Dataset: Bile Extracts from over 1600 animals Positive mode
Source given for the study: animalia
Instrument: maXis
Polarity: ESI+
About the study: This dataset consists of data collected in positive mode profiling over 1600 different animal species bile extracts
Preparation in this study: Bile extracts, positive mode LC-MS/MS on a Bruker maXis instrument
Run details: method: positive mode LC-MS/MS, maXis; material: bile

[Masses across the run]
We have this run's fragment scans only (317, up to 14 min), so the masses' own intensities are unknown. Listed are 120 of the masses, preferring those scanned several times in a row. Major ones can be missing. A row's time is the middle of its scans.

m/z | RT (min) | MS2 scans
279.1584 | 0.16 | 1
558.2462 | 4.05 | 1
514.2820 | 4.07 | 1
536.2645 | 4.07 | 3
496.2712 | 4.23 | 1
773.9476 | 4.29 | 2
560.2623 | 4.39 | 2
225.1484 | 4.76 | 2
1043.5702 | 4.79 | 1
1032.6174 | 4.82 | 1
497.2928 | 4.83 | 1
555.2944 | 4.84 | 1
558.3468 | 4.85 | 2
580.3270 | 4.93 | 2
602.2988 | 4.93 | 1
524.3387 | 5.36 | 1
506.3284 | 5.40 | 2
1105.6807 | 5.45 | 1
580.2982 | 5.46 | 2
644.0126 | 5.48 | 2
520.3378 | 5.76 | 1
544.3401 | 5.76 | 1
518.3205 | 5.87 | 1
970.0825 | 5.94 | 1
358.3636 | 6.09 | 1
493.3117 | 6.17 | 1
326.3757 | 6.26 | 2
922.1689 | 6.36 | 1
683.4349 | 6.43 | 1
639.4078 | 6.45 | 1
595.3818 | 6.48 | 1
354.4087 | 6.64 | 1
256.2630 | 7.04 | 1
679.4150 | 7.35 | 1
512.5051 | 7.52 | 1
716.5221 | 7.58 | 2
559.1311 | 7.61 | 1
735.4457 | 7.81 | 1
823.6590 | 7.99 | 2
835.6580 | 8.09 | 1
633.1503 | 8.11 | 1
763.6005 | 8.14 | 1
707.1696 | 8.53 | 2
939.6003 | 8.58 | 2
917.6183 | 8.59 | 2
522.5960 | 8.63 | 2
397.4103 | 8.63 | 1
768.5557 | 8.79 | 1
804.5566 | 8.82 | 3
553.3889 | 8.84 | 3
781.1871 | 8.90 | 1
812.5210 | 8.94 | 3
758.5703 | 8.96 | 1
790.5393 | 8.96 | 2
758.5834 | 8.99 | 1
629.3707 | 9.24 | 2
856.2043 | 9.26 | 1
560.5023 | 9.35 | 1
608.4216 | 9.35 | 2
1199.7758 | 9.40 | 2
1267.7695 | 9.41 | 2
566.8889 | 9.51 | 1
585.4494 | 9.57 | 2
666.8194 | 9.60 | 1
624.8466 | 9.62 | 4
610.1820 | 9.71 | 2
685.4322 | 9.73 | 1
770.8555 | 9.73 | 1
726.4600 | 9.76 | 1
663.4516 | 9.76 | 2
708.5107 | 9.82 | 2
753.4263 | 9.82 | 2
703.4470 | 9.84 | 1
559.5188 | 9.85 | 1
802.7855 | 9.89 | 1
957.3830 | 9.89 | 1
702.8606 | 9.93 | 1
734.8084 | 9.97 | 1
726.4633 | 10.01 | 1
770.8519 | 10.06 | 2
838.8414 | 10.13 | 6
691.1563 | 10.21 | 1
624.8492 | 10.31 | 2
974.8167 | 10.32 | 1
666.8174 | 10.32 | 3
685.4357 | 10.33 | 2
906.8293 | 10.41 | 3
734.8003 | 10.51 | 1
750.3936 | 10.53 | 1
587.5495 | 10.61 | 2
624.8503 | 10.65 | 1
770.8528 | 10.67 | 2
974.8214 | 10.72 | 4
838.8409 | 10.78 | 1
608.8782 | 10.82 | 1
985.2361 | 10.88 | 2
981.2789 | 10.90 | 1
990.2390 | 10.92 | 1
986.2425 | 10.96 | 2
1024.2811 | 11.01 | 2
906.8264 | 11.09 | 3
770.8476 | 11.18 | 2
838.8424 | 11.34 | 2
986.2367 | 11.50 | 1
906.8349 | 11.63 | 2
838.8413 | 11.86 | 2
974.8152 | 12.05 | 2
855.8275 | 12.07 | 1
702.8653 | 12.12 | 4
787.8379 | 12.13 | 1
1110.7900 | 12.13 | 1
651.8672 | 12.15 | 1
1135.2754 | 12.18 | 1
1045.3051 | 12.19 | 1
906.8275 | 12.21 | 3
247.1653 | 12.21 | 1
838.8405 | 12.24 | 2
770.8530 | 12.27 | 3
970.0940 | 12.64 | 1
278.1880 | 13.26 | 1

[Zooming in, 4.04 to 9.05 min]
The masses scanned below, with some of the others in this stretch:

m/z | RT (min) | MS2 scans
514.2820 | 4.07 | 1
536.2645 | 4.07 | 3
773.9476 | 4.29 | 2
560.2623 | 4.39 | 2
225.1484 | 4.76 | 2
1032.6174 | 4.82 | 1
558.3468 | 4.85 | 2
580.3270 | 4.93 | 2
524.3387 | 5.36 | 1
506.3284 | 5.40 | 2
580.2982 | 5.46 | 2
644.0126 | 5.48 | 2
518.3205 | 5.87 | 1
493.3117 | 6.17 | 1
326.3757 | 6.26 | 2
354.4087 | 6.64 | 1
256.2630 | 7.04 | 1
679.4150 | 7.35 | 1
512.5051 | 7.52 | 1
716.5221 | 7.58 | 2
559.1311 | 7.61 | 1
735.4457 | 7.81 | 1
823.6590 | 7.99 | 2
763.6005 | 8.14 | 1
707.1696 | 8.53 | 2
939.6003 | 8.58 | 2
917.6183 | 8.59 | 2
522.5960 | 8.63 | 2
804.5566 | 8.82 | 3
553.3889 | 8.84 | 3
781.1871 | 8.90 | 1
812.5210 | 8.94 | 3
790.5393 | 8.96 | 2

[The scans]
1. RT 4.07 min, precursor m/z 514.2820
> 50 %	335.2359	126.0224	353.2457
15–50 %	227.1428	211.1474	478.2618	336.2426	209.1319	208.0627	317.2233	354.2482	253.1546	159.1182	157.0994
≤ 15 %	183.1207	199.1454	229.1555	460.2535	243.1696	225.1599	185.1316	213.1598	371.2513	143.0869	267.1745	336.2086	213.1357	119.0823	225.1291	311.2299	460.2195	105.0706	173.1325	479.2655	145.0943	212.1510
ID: [M+H]+ of C26H43NO7S; a weak lead is 7-oxo-taurodeoxycholate, CC(CCC(=O)NCCS(=O)(=O)O)C1CCC2C3C(=O)CC4CC(O)CCC4(C)C3CC(O)C12C or something close to it. Confidence 0.50. Class: Steroids and steroid derivatives.
Assigned peaks: 105.0706 C8H9+; 126.0224 C2H8NO3S+; 157.0994 C12H13+; 173.1325 C13H17+; 183.1207 C11H19S+; 185.1316 C14H17+; 208.0627 C7H14NO4S+; 209.1319 C16H17+; 211.1474 C16H19+; 227.1428 C16H19O+; 267.1745 C19H23O+; 317.2233 C24H29+; 335.2359 C24H31O+; 353.2457 C24H33O2+; 460.2535 C26H38NO4S+ (3 H2O lost); 478.2618 C26H40NO5S+ (2 H2O lost)
Structure candidates for C26H43NO7S [M+H]+, most likely first: 7-oxo-taurodeoxycholate, CC(CCC(=O)NCCS(=O)(=O)O)C1CCC2C3C(=O)CC4CC(O)CCC4(C)C3CC(O)C12C: 0.25; CC(CCC(=O)NCCS(=O)(=O)O)C1CCC23C4C(CC(O)C12C)C1(C)CCC(O)CC1CC43O: 0.07; CC(CCC(=O)NCCS(=O)(=O)O)C1CCC2C3C(=O)C(O)C4CC(O)CCC4(C)C3CCC12C (in silico): 0.03; none of these: 0.65

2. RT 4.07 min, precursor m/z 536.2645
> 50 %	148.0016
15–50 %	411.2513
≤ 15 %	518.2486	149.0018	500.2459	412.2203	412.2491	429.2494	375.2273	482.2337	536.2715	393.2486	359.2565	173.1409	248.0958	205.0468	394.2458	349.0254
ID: Appears at about the same time as scan 1, and together they fit one molecule, C26H43NO7S, as [M+H]+ there and [M+Na]+ here. Without that clue: [M+Na]+ of C26H43NO7S; a weak lead is CC(CCC(=O)NCCS(=O)(=O)O)C1CCC2C3C(O)CC4CC(O)CCC4(C)C3CC(=O)C12C or something close to it. Confidence 0.60. Class: Steroids and steroid derivatives.
Assigned peaks: 149.0018 C6H6NaOS+; 205.0468 C9H10NaO4+; 248.0958 C10H18NO4S+

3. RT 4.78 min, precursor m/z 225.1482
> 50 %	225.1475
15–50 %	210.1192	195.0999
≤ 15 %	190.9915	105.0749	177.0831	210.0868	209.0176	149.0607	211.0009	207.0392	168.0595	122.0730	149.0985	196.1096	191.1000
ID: Ion formula C13H21O3+; adduct and structure open. A better scan would help confirm this.

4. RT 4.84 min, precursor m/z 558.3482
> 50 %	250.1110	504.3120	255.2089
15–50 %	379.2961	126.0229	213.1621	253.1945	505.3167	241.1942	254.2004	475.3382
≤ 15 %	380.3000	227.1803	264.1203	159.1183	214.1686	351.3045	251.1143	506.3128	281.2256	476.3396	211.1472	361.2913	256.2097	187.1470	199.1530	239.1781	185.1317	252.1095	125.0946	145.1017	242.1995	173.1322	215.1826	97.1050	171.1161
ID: [M+H]+ of C29H51NO7S; a weak lead is CC(CCCC(C)C1CCC2C3C(O)CC4CC(O)CCC4(C)C3CC(O)C12C)C(=O)NCCS(=O)(=O)O or something close to it. Confidence 0.52. Class: Steroids and steroid derivatives.
Assigned peaks: 125.0946 C8H13O+; 126.0229 C2H8NO3S+; 145.1017 C11H13+; 171.1161 C13H15+; 173.1322 C13H17+; 185.1317 C14H17+; 187.1470 C14H19+; 199.1530 C12H23S+; 211.1472 C16H19+; 213.1621 C16H21+; 215.1826 C13H27S+; 239.1781 C18H23+; 241.1942 C18H25+; 250.1110 C10H20NO4S+; 252.1095 C9H18NO7+; 253.1945 C19H25+; 255.2089 C19H27+; 281.2256 C21H29+; 379.2961 C27H39O+; 475.3382 C29H47O5+; 504.3120 C29H46NO4S+ (3 H2O lost); 506.3128 C25H48NO7S+ (C4H4 lost)
Structure candidates for C29H51NO7S [M+H]+, most likely first: CC(CCCC(C)C1CCC2C3C(O)CC4CC(O)CCC4(C)C3CC(O)C12C)C(=O)NCCS(=O)(=O)O: 0.27; CC(CCCC(C)C1C(O)CC2C3C(O)CC4CC(O)CCC4(C)C3CCC21C)C(=O)NCCS(=O)(=O)O (in silico): 0.06; CC(CCCC(C)C1CCC2C3C(O)CC4CC(O)CC(O)C4(C)C3CCC12C)C(=O)NCCS(=O)(=O)O: 0.05; none of these: 0.62

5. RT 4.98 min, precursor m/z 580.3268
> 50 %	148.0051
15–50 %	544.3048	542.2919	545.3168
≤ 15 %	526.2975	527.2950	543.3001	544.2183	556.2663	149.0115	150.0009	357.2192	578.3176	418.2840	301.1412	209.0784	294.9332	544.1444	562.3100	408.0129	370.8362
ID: Appears at about the same time as scan 4, and together they fit one molecule, C29H51NO7S, as [M+H]+ there and [M+Na]+ here. [M+Na]+ of C29H51NO7S; a weak lead is CC(CCCC(C)C1CCC2C3C(O)CC4CC(O)CCC4(C)C3CC(O)C12C)C(=O)NCCS(=O)(=O)O or something close to it. Confidence 0.50. Class: Steroids and steroid derivatives.
Assigned peaks: 357.2192 C21H34NaOS+
Structure candidates for C29H51NO7S [M+Na]+, most likely first: CC(CCCC(C)C1CCC2C3C(O)CC4CC(O)CCC4(C)C3CC(O)C12C)C(=O)NCCS(=O)(=O)O: 0.10; CC(CCCC(C)C1CCC2C3C(O)CC4CC(O)CC(O)C4(C)C3CCC12C)C(=O)NCCS(=O)(=O)O: 0.05; none of these: 0.85

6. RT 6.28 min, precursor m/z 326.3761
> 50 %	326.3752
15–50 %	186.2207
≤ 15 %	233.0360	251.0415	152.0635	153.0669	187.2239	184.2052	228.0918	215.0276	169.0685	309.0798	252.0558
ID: [M]+ of C22H48N; a weak lead is Didecyl-dimethylammonium, CCCCCCCCCC[N+](C)(C)CCCCCCCCCC or something close to it. Confidence 0.58.
Assigned peaks: 184.2052 C12H26N+; 186.2207 C12H28N+; 326.3752 precursor

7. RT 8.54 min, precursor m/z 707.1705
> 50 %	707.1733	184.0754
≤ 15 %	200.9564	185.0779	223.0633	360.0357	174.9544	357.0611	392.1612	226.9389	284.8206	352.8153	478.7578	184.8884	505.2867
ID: Likely siloxane background ion. A better scan would help confirm this. Confidence 0.93.

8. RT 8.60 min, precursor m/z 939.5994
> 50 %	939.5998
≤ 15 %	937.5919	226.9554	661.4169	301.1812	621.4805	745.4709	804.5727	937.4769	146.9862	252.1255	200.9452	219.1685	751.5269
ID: Best ion formula, uncertain: C49H89NaO13P+. A better scan would help confirm this.

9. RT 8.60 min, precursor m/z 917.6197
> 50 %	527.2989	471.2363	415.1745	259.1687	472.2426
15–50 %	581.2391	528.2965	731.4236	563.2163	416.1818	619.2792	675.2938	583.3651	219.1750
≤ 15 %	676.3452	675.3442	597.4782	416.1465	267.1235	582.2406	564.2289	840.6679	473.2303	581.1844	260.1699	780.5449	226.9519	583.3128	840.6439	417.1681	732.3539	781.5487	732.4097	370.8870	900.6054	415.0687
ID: [M+H]+ of C56H84O10; best candidate, uncertain: CC(C)(C)c1cc(CCC(=O)OCC(CO)(COC(=O)CCc2cc(C(C)(C)C)c(O)c(C(C)(C)C)c2)COC(=O)CCc2cc(C(C)(C)C)c(O)c(C(C)(C)C)c2)cc(C(C)(C)C)c1O. Confidence 0.70.
Assigned peaks: 219.1750 C15H23O+; 259.1687 C17H23O2+; 267.1235 C14H19O5+; 415.0687 C20H15O10+; 415.1745 C23H27O7+; 417.1681 C26H25O5+; 471.2363 C27H35O7+; 473.2303 C30H33O5+; 527.2989 C31H43O7+; 581.2391 C32H37O10+; 583.3651 C35H51O7+; 781.5487 C55H73O3+
Structure candidates for C56H84O10 [M+H]+, most likely first: CC(C)(C)c1cc(CCC(=O)OCC(CO)(COC(=O)CCc2cc(C(C)(C)C)c(O)c(C(C)(C)C)c2)COC(=O)CCc2cc(C(C)(C)C)c(O)c(C(C)(C)C)c2)cc(C(C)(C)C)c1O: 0.70; none of these: 0.30

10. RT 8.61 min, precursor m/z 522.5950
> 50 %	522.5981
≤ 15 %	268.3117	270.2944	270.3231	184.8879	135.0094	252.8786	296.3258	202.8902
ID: Best ion formula, uncertain: C36H76N+. A better scan would help confirm this.

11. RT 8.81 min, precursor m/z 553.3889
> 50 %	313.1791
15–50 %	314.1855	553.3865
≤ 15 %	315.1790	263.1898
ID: Best ion formula, uncertain: C30H58NaO5S+. Confidence 0.71.
Assigned peaks: 313.1791 C15H30NaO3S+; 553.3865 precursor
Structure candidates for C30H58O5S [M+Na]+, most likely first: Didodecyl 3,3'-sulphinylbispropionate, CCCCCCCCCCCCOC(=O)CC[S+]([O-])CCC(=O)OCCCCCCCCCCCC: 0.37; none of these: 0.63

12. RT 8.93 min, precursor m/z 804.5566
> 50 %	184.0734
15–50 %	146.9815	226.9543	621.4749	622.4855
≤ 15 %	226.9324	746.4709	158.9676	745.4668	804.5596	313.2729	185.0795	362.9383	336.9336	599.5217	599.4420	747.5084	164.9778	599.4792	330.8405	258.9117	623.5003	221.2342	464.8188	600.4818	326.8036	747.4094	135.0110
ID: C46H79NO8P+; most likely C46H78NO8P as [M+H]+. No structure assigned. Confidence 0.79. Class: Glycerophospholipids.
Assigned peaks: 158.9676 CH4O7P+; 184.0734 C5H15NO4P+; 313.2729 C19H37O3+; 599.4420 C34H64O6P+; 599.4792 C35H68O5P+; 746.4709 C42H69NO8P+ (C4H10 lost); 804.5596 precursor

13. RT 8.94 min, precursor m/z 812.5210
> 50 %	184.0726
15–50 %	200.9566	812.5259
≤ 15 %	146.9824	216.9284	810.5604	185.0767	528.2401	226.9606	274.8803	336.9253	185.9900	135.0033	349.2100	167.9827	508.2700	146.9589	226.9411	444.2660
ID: Best ion formula, uncertain: C47H75NO8P+. A better scan would help confirm this. Confidence 0.78.
Assigned peaks: 146.9824 C4H4O4P+; 184.0726 C5H15NO4P+; 812.5259 precursor

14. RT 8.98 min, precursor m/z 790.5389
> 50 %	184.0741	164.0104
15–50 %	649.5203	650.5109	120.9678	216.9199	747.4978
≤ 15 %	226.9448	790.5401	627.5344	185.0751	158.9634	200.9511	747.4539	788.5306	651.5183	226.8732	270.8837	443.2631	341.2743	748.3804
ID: Best ion formula, uncertain: C45H77NO8P+. Confidence 0.71. Class: Glycerophospholipids.
Assigned peaks: 120.9678 C2H2O4P+; 164.0104 C4H7NO4P+; 627.5344 C41H71O4+; 649.5203 C43H69O4+; 747.4978 C43H72O8P+ (C2H5N lost); 790.5401 precursor

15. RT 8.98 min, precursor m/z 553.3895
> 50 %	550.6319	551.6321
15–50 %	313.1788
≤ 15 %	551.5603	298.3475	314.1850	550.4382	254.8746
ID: Best ion formula, uncertain: C30H58NaO5S+. A better scan would help confirm this. Much of the strong signal is not assigned to this ion.

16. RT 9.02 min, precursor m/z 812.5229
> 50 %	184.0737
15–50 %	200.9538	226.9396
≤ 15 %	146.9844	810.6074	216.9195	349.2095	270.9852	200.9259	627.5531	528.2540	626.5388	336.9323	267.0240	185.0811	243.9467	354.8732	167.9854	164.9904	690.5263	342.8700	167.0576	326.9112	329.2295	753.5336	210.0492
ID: Best ion formula, uncertain: C47H75NO8P+. A better scan would help confirm this. Confidence 0.78.
Assigned peaks: 146.9844 C4H4O4P+; 185.0811 C9H13O4+; 267.0240 C8H12O8P+; 329.2295 C18H33O5+; 627.5531 C45H71O+

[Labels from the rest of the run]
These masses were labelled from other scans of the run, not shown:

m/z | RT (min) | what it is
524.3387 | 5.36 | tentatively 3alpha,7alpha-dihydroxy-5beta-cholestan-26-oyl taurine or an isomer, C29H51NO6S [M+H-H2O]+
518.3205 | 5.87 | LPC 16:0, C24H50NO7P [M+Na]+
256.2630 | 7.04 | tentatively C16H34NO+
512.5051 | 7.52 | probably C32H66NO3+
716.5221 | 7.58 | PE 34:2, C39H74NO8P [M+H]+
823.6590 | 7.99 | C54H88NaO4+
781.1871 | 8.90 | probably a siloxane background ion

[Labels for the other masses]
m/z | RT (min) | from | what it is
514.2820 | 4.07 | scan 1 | tentatively 7-oxo-taurodeoxycholate or an isomer, C26H43NO7S [M+H]+
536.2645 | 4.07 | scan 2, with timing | tentatively CC(CCC(=O)NCCS(=O)(=O)O)C1CCC2C3C(O)CC4CC(O)CCC4(C)C3CC(=O)C12C or an isomer, C26H43NO7S [M+Na]+, though it may just be [M+Na]+ of the molecule that gives 514.2820 (tentatively 7-oxo-taurodeoxycholate or an isomer)
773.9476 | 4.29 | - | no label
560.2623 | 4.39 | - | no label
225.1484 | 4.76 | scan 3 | probably C13H21O3+
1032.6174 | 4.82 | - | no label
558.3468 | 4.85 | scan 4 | tentatively CC(CCCC(C)C1CCC2C3C(O)CC4CC(O)CCC4(C)C3CC(O)C12C)C(=O)NCCS(=O)(=O)O or an isomer, C29H51NO7S [M+H]+
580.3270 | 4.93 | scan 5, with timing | probably [M+Na]+ of the molecule that gives 558.3468 (C29H51NO7S)
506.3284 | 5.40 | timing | probably [M+H-2H2O]+ of the molecule that gives 524.3387 (C29H51NO6S)
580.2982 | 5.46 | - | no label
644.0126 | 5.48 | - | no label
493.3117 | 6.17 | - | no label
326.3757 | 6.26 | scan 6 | tentatively Didecyl-dimethylammonium or an isomer, C22H48N [M]+, usually a lab contaminant
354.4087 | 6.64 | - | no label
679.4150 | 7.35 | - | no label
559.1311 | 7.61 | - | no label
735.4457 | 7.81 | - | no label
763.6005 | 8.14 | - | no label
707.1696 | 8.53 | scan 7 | probably a siloxane background ion
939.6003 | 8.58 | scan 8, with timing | tentatively C49H89NaO13P+, though it may just be [M+Na]+ of the molecule that gives 917.6183 (C56H84O10), usually a lab contaminant
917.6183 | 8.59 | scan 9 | tentatively CC(C)(C)c1cc(CCC(=O)OCC(CO)(COC(=O)CCc2cc(C(C)(C)C)c(O)c(C(C)(C)C)c2)COC(=O)CCc2cc(C(C)(C)C)c(O)c(C(C)(C)C)c2)cc(C(C)(C)C)c1O, C56H84O10 [M+H]+, usually a lab contaminant
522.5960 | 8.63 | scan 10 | tentatively C36H76N+
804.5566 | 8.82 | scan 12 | probably C46H78NO8P [M+H]+
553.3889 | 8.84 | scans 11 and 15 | tentatively C30H58NaO5S+
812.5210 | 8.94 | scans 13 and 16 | tentatively C47H75NO8P+
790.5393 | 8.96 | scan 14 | tentatively C45H77NO8P+

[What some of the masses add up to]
- At 4.85 min, 2 masses probably come from one molecule, tentatively CC(CCCC(C)C1CCC2C3C(O)CC4CC(O)CCC4(C)C3CC(O)C12C)C(=O)NCCS(=O)(=O)O or an isomer (C29H51NO7S): 558.3468 [M+H]+ and 580.3270 [M+Na]+.
- At 5.36 min, 2 masses probably come from one molecule, tentatively 3alpha,7alpha-dihydroxy-5beta-cholestan-26-oyl taurine or an isomer (C29H51NO6S): 524.3387 [M+H-H2O]+ and 506.3284 [M+H-2H2O]+.